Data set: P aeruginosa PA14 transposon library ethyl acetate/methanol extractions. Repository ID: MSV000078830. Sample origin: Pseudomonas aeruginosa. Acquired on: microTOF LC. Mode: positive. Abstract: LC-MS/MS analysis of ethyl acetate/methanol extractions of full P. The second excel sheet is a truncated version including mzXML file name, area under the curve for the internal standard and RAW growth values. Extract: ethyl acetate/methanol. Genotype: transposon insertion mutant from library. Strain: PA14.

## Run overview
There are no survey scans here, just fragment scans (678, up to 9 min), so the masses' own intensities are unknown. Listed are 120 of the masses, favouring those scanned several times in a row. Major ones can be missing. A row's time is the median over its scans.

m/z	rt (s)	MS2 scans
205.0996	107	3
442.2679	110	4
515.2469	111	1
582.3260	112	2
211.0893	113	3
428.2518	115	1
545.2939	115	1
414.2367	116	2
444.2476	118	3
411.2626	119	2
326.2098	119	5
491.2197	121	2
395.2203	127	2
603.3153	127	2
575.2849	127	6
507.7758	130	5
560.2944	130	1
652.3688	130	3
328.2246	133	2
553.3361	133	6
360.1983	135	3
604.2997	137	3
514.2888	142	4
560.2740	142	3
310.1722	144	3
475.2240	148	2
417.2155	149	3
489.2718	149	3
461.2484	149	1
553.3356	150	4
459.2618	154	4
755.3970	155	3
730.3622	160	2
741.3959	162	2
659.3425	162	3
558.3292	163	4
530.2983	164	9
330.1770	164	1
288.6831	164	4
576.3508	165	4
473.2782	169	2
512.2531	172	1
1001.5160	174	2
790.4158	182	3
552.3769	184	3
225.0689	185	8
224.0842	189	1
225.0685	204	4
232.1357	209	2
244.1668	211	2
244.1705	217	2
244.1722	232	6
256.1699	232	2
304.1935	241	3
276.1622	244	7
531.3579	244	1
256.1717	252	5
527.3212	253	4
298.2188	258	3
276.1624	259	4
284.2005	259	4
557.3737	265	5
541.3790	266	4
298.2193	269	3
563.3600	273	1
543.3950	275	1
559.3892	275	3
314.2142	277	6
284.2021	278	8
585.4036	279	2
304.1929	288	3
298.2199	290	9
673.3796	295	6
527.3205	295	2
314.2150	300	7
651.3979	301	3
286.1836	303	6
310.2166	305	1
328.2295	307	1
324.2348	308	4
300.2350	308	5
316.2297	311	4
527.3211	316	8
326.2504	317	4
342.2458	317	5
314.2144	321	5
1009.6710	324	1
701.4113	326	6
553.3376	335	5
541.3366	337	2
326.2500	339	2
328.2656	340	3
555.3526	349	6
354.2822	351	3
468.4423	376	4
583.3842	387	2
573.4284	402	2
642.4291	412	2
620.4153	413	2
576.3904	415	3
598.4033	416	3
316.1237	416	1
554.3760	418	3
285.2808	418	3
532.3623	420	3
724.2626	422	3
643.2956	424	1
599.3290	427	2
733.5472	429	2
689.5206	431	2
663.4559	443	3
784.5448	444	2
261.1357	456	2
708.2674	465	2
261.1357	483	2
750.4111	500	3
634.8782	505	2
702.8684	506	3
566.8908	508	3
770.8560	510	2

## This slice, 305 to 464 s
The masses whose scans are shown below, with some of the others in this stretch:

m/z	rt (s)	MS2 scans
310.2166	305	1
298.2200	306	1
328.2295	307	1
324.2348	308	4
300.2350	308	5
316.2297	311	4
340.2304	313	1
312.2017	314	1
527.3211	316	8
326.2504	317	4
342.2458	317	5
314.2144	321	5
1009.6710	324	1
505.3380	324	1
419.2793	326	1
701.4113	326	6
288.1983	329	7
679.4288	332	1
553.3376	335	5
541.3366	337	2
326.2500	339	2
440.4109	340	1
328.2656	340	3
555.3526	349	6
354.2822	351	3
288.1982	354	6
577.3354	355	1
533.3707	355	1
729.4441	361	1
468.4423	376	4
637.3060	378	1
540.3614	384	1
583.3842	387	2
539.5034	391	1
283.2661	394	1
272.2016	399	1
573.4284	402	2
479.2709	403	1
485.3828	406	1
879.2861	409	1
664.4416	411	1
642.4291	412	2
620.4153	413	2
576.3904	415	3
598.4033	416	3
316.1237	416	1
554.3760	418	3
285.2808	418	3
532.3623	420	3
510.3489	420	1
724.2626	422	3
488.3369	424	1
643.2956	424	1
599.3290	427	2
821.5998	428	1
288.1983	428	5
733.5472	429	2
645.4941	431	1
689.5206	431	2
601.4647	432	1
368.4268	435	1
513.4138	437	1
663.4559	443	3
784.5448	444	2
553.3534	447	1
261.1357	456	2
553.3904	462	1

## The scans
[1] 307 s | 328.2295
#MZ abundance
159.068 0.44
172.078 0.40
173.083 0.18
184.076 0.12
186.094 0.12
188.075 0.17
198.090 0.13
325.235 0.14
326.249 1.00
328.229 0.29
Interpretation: Ion C21H30NO2+, likely [M+H]+ of C21H29NO2; structure open. Much of the strong signal is not assigned to this ion.

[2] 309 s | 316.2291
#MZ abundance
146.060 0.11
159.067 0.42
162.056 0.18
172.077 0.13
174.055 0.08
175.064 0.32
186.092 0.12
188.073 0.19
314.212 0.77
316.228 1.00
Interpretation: Ion C20H30NO2+, likely [M+H]+ of C20H29NO2; structure open. Class: Quinolines and derivatives.
Peak formulas, by exact mass: 316.228 = C20H30NO2+ (precursor); 186.092 = C12H12NO+; 174.055 = C10H8NO2+; 172.077 = C11H10NO+; 162.056 = C9H8NO2+; 146.060 = C9H8NO+
Structure candidates for C20H29NO2 [M+H]+, most likely first: 1-hydroxy-2-undecylquinolin-4-one, CCCCCCCCCCCc1cc(=O)c2ccccc2n1O, p=0.46; 3-hydroxy-2-undecyl-1H-quinolin-4-one, CCCCCCCCCCCc1[nH]c2ccccc2c(=O)c1O, p=0.06; 2-decyl-1-hydroxy-3-methylquinolin-4-one, CCCCCCCCCCc1c(C)c(=O)c2ccccc2n1O, p=0.04; something else, p=0.44

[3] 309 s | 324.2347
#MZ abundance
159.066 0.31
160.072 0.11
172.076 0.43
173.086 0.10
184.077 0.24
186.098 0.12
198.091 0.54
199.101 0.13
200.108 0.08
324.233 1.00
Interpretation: Tentative composition C22H30NO+.
Peak formulas, by exact mass: 324.233 = C22H30NO+ (precursor); 200.108 = C13H14NO+; 198.091 = C13H12NO+; 184.077 = C12H10NO+; 172.076 = C11H10NO+

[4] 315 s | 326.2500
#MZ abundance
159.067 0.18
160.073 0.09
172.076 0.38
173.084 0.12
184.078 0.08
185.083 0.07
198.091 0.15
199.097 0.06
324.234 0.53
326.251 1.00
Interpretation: Ion C22H32NO+, likely [M+H]+ of C22H31NO; structure open. Class: Quinolines and derivatives.
Peak formulas, by exact mass: 326.251 = C22H32NO+ (precursor); 198.091 = C13H12NO+; 172.076 = C11H10NO+

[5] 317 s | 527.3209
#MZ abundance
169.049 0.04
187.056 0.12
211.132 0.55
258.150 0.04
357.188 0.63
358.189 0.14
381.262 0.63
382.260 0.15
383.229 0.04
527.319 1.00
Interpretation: Likely Rha-C10-C10, CCCCCCCC(CC(=O)O)OC(=O)CC(CCCCCCC)OC1OC(C)C(O)C(O)C1O or a close isomer (C26H48O9, [M+Na]+). Class: Fatty Acyls.
Peak formulas, by exact mass: 527.319 = C26H48NaO9+ (precursor); 383.229 = C17H35O9+; 381.262 = C20H38NaO5+

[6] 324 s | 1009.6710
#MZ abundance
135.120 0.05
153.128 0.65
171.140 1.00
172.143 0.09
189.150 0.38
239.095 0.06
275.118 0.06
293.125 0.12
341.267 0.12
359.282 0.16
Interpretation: Composition C52H97O18+; not identified further. Class: Fatty Acyls. Another ion of the same compound would help confirm this.
Peak formulas, by exact mass: 359.282 = C20H39O5+; 341.267 = C20H37O4+; 293.125 = C12H21O8+; 189.150 = C10H21O3+; 153.128 = C10H17O+

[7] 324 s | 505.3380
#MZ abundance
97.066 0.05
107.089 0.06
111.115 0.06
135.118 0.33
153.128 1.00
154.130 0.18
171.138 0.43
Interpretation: Likely Rha-C10-C10, CCCCCCCC(CC(=O)O)OC(=O)CC(CCCCCCC)OC1OC(C)C(O)C(O)C1O or a close isomer (C26H48O9, [M+H]+). Class: Fatty Acyls.
Peak formulas, by exact mass: 171.138 = C10H19O2+; 153.128 = C10H17O+; 135.118 = C10H15+; 111.115 = C8H15+; 97.066 = C6H9O+

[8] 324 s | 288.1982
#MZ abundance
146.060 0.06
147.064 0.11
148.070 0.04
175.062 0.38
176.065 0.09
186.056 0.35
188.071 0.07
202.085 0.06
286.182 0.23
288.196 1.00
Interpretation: Composition C18H26NO2+; not identified further.

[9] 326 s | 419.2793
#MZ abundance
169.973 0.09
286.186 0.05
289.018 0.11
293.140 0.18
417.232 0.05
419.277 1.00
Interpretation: Tentative composition C25H39O5+.

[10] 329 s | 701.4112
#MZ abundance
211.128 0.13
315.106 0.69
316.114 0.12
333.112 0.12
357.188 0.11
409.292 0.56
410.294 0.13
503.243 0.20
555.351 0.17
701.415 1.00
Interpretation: [M+Na]+ of C34H62O13; a weak lead is CCCCCCCCCC(CC(=O)O)OC(=O)CC(CCCCCCC)OC1OC(C)C(O)C(O)C1OC1OC(C)C(O)C(O)C1O or something close to it. Class: Fatty Acyls.
Peak formulas, by exact mass: 701.415 = C34H62NaO13+ (precursor); 555.351 = C28H52NaO9+; 211.128 = C10H20NaO3+
Structure candidates for C34H62O13 [M+Na]+, most likely first: CCCCCCCCCC(CC(=O)O)OC(=O)CC(CCCCCCC)OC1OC(C)C(O)C(O)C1OC1OC(C)C(O)C(O)C1O, p=0.38; something else, p=0.62

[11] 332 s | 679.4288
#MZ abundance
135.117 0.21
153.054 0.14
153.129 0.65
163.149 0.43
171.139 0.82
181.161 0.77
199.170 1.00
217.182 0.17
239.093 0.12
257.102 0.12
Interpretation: [M+H]+ of C34H62O13; a weak lead is CCCCCCCCCC(CC(=O)OC(CCCCCCC)CC(=O)O)OC1OC(C)C(O)C(O)C1OC1OC(C)C(O)C(O)C1O or something close to it. Class: Fatty Acyls.
Peak formulas, by exact mass: 257.102 = C12H17O6+; 239.093 = C12H15O5+; 217.182 = C12H25O3+; 199.170 = C12H23O2+; 171.139 = C10H19O2+; 163.149 = C12H19+; 153.129 = C10H17O+; 153.054 = C8H9O3+; 135.117 = C10H15+
Structure candidates for C34H62O13 [M+H]+, most likely first: CCCCCCCCCC(CC(=O)OC(CCCCCCC)CC(=O)O)OC1OC(C)C(O)C(O)C1OC1OC(C)C(O)C(O)C1O, p=0.17; CCCCCCCCCC(CC(=O)O)OC(=O)CC(CCCCCCC)OC1OC(C)C(O)C(O)C1OC1OC(C)C(O)C(O)C1O, p=0.14; something else, p=0.69

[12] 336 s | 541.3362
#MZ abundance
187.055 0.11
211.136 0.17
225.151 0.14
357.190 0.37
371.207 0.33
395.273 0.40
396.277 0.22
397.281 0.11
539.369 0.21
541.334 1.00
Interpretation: Ion C27H50NaO9+, likely [M+Na]+ of C27H50O9; structure open. Class: Fatty Acyls. This scan alone may not settle the call.
Peak formulas, by exact mass: 541.334 = C27H50NaO9+ (precursor); 395.273 = C21H40NaO5+; 225.151 = C13H21O3+
Structure candidates for C27H50O9 [M+Na]+, most likely first: CCCCCCCCC(CC(=O)O)OC(=O)CC(CCCCCCC)OC1OC(C)C(O)C(O)C1O (in silico), p=0.13; CCCCCCCC(CC(=O)OC)OC(=O)CC(CCCCCCC)OC1OC(C)C(O)C(O)C1O (in silico), p=0.05; something else, p=0.82

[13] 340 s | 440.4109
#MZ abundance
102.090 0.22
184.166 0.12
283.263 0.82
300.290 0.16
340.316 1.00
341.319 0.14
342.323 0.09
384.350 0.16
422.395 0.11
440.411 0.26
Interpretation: Ion C27H54NO3+, likely [M+H]+ of C27H53NO3; structure open.
Peak formulas, by exact mass: 440.411 = C27H54NO3+ (precursor); 422.395 = C27H52NO2+ loss of H2O; 384.350 = C23H46NO3+ loss of C4H8; 300.290 = C18H38NO2+; 283.263 = C18H35O2+; 102.090 = C5H12NO+
Structure candidates for C27H53NO3 [M+H]+, most likely first: CCCCCCCCCCCCCCCC(=O)OCCN1C(C)(C)CC(O)CC1(C)C (in silico), p=0.22; something else, p=0.78

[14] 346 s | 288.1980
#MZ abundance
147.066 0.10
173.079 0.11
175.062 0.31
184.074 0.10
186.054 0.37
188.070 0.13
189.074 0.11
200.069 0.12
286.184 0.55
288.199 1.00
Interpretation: Composition C18H26NO2+; not identified further.

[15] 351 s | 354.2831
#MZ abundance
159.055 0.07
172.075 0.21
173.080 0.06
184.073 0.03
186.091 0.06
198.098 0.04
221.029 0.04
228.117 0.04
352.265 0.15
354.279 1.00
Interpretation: Tentative composition C24H36NO+. This scan alone may not settle the call.

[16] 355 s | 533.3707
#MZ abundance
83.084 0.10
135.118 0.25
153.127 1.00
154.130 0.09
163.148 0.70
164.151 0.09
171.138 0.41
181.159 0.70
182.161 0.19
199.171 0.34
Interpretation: [M+H]+ of C28H52O9; a weak lead is CCCCCCCCCC(CC(=O)OC(CCCCCCC)CC(=O)O)OC1OC(C)C(O)C(O)C1O or something close to it. Class: Fatty Acyls.
Peak formulas, by exact mass: 199.171 = C12H23O2+; 181.159 = C12H21O+; 171.138 = C10H19O2+; 163.148 = C12H19+; 153.127 = C10H17O+; 135.118 = C10H15+; 83.084 = C6H11+
Structure candidates for C28H52O9 [M+H]+, most likely first: CCCCCCCCCC(CC(=O)OC(CCCCCCC)CC(=O)O)OC1OC(C)C(O)C(O)C1O, p=0.26; CCCCCCCCCC(CC(=O)O)OC(=O)CC(CCCCCCC)OC1OC(C)C(O)C(O)C1O, p=0.18; something else, p=0.56

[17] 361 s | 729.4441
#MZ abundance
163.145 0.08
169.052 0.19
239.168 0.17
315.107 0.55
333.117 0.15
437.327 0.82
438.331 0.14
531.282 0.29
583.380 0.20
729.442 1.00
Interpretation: Ion C36H66NaO13+, likely [M+Na]+ of C36H66O13; structure open. Class: Fatty Acyls.
Peak formulas, by exact mass: 729.442 = C36H66NaO13+ (precursor); 583.380 = C30H56NaO9+
Structure candidates for C36H66O13 [M+Na]+, most likely first: CCCCCCCCCC(CC(=O)O)OC(=O)CC(CCCCCCCCC)OC1OC(C)C(O)C(O)C1OC1OC(C)C(O)C(O)C1O, p=0.48; something else, p=0.52

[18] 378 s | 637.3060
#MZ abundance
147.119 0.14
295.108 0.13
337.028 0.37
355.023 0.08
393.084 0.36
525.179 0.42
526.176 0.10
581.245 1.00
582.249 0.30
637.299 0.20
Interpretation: Tentative composition C33H51O8P2+.
Peak formulas, by exact mass: 637.299 = C33H51O8P2+ (precursor); 581.245 = C29H43O8P2+ loss of C4H8; 525.179 = C25H35O8P2+; 393.084 = C15H23O8P2+
Structure candidates for C33H50O8P2 [M+H]+, most likely first: CC(C)(C)c1ccc(OP2(=O)OCC3(CO2)COP(=O)(Oc2ccc(C(C)(C)C)cc2C(C)(C)C)OC3)c(C(C)(C)C)c1, p=0.47; something else, p=0.53

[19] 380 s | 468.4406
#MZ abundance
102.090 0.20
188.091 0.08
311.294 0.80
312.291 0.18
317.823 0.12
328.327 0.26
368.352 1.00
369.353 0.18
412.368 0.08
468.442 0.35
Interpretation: [M+H]+ of C29H57NO3; a weak lead is CCCCCCCCCCCCCCCCCC(=O)OCCN1C(C)(C)CC(O)CC1(C)C or something close to it.
Peak formulas, by exact mass: 468.442 = C29H58NO3+ (precursor); 368.352 = C23H46NO2+; 312.291 = C19H38NO2+; 311.294 = C20H39O2+; 102.090 = C5H12NO+

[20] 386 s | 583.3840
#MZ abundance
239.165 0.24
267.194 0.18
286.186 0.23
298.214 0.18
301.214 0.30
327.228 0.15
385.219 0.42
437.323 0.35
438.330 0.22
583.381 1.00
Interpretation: Ion C30H56NaO9+, likely [M+Na]+ of C30H56O9; structure open. This scan alone may not settle the call.
Peak formulas, by exact mass: 583.381 = C30H56NaO9+ (precursor); 437.323 = C24H46NaO5+; 239.165 = C14H23O3+
Structure candidates for C30H56O9 [M+Na]+, most likely first: CCCCCCCCCC(CC(=O)O)OC(=O)CC(CCCCCCCCC)OC1OC(C)C(O)C(O)C1O, p=0.40; something else, p=0.60

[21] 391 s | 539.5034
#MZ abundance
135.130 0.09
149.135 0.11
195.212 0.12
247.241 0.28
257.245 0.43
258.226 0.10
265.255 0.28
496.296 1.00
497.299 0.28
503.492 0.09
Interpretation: Tentative composition C34H67O4+. Much of the strong signal is not assigned to this ion.

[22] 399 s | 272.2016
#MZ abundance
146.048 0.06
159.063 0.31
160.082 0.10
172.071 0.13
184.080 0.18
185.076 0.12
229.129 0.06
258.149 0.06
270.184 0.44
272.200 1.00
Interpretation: Tentative composition C18H26NO+. This scan alone may not settle the call.

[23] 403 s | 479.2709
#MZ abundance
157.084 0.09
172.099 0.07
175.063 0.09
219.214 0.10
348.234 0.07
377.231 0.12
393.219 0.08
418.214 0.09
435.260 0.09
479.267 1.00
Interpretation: Tentative composition C28H41NaO3P+. Another ion of the same compound would help confirm this.

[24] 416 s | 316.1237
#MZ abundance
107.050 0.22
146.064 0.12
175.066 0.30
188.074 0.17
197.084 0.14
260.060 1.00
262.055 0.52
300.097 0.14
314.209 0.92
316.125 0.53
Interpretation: Tentatively Bumetrizole, Cc1cc(-n2nc3ccc(Cl)cc3n2)c(O)c(C(C)(C)C)c1 (C17H18ClN3O, [M+H]+). Much of the strong signal is not assigned to this ion.

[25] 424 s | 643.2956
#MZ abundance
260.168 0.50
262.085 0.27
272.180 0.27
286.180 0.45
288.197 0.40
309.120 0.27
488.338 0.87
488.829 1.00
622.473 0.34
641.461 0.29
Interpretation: Tentative composition C33H50NaO7P2+. Another ion of the same compound would help confirm this.

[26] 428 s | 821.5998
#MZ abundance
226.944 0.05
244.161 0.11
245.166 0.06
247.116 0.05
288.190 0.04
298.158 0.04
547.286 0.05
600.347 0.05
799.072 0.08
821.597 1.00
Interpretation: A weak lead: PA 45:4;O, C48H87O9P, [M+H-H2O]+. This scan alone may not settle the call.

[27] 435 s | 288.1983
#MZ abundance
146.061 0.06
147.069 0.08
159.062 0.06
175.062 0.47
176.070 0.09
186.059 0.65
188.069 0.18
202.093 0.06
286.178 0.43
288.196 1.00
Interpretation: Probably not a sample metabolite as such: calcium adduct ion, CaC17H30N+.

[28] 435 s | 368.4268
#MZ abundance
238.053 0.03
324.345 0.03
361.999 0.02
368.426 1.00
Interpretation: Tentative composition C25H54N+.

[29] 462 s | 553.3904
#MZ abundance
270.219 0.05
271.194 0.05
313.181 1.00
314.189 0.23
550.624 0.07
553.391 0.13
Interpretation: Tentative composition C30H58NaO5S+.
Structure candidates for C30H58O5S [M+Na]+, most likely first: Didodecyl 3,3'-sulphinylbispropionate, CCCCCCCCCCCCOC(=O)CC[S+]([O-])CCC(=O)OCCCCCCCCCCCC, p=0.37; something else, p=0.63

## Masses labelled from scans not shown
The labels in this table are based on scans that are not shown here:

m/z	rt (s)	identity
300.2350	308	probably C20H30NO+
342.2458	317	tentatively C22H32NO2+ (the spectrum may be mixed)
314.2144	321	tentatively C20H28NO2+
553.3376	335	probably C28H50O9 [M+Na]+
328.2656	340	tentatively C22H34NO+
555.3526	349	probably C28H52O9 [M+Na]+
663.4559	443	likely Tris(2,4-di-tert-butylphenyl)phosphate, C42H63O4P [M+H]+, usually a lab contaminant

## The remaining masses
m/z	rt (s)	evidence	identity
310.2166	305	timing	probably [M+H-H2O]+ of the molecule that gives 328.2295 (C21H29NO2)
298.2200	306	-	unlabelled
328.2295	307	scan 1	probably C21H29NO2 [M+H]+ (the spectrum may be mixed)
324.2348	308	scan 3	tentatively C22H30NO+
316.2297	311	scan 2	probably C20H29NO2 [M+H]+
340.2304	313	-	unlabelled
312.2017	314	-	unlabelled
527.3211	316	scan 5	likely Rha-C10-C10 or an isomer, C26H48O9 [M+Na]+
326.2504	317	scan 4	probably C22H31NO [M+H]+
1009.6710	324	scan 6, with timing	probably [2M+H]+ of the molecule that gives 505.3380 (likely Rha-C10-C10 or an isomer)
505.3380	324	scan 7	likely Rha-C10-C10 or an isomer, C26H48O9 [M+H]+
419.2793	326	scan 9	tentatively C25H39O5+
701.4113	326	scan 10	tentatively CCCCCCCCCC(CC(=O)O)OC(=O)CC(CCCCCCC)OC1OC(C)C(O)C(O)C1OC1OC(C)C(O)C(O)C1O or an isomer, C34H62O13 [M+Na]+
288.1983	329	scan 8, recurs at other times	probably C18H26NO2+ (perhaps background, or a peak's tail)
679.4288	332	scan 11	tentatively CCCCCCCCCC(CC(=O)OC(CCCCCCC)CC(=O)O)OC1OC(C)C(O)C(O)C1OC1OC(C)C(O)C(O)C1O or an isomer, C34H62O13 [M+H]+
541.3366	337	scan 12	probably C27H50O9 [M+Na]+
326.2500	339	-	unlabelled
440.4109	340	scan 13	probably C27H53NO3 [M+H]+
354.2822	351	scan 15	tentatively C24H36NO+
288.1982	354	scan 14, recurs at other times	probably C18H26NO2+ (perhaps background, or a peak's tail)
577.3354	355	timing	probably [M+2Na-H]+ of the molecule that gives 533.3707 (C28H52O9)
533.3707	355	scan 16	tentatively CCCCCCCCCC(CC(=O)OC(CCCCCCC)CC(=O)O)OC1OC(C)C(O)C(O)C1O or an isomer, C28H52O9 [M+H]+
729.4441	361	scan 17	probably C36H66O13 [M+Na]+
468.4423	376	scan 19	tentatively CCCCCCCCCCCCCCCCCC(=O)OCCN1C(C)(C)CC(O)CC1(C)C or an isomer, C29H57NO3 [M+H]+, usually a lab contaminant
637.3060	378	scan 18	tentatively C33H51O8P2+
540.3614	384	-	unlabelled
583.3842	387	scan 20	probably C30H56O9 [M+Na]+
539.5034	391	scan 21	tentatively C34H67O4+ (the spectrum may be mixed)
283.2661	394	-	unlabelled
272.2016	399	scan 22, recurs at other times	tentatively C18H26NO+ (perhaps background, or a peak's tail)
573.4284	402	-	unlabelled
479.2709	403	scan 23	tentatively C28H41NaO3P+
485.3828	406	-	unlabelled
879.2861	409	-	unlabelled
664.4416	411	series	likely a PEG-type polymer or detergent, one of a series 44.026 Da apart in neutral mass
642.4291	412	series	likely a PEG-type polymer or detergent, one of a series 44.026 Da apart in neutral mass
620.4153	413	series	likely a PEG-type polymer or detergent, one of a series 44.026 Da apart in neutral mass
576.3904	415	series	likely a PEG-type polymer or detergent, one of a series 44.026 Da apart in neutral mass
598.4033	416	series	likely a PEG-type polymer or detergent, one of a series 44.026 Da apart in neutral mass
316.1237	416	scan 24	tentatively Bumetrizole, C17H18ClN3O [M+H]+ (the spectrum may be mixed), usually a lab contaminant
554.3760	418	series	likely a PEG-type polymer or detergent, one of a series 44.026 Da apart in neutral mass
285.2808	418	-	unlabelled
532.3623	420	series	likely a PEG-type polymer or detergent, one of a series 44.026 Da apart in neutral mass
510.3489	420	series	likely a PEG-type polymer or detergent, one of a series 44.026 Da apart in neutral mass
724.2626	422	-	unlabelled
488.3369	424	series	likely a PEG-type polymer or detergent, one of a series 44.026 Da apart in neutral mass
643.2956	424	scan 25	tentatively C33H50NaO7P2+
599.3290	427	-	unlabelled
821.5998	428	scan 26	tentatively PA 45:4;O, C48H87O9P [M+H-H2O]+
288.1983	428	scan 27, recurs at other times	probably a calcium adduct ion (perhaps background, or a peak's tail)
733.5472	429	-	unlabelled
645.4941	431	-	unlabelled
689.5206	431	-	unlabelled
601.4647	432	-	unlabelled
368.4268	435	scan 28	tentatively C25H54N+
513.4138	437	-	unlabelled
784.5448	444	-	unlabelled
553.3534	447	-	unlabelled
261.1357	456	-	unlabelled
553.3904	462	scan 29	tentatively C30H58NaO5S+

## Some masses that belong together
- At 307 s, 2 masses probably come from one molecule, C21H29NO2: 328.2295 [M+H]+ and 310.2166 [M+H-H2O]+.
- At 324 s, 2 masses probably come from one molecule, likely Rha-C10-C10 or an isomer (C26H48O9): 505.3380 [M+H]+ and 1009.6710 [2M+H]+.
- At 355 s, 2 masses probably come from one molecule, tentatively CCCCCCCCCC(CC(=O)OC(CCCCCCC)CC(=O)O)OC1OC(C)C(O)C(O)C1O or an isomer (C28H52O9): 533.3707 [M+H]+ and 577.3354 [M+2Na-H]+.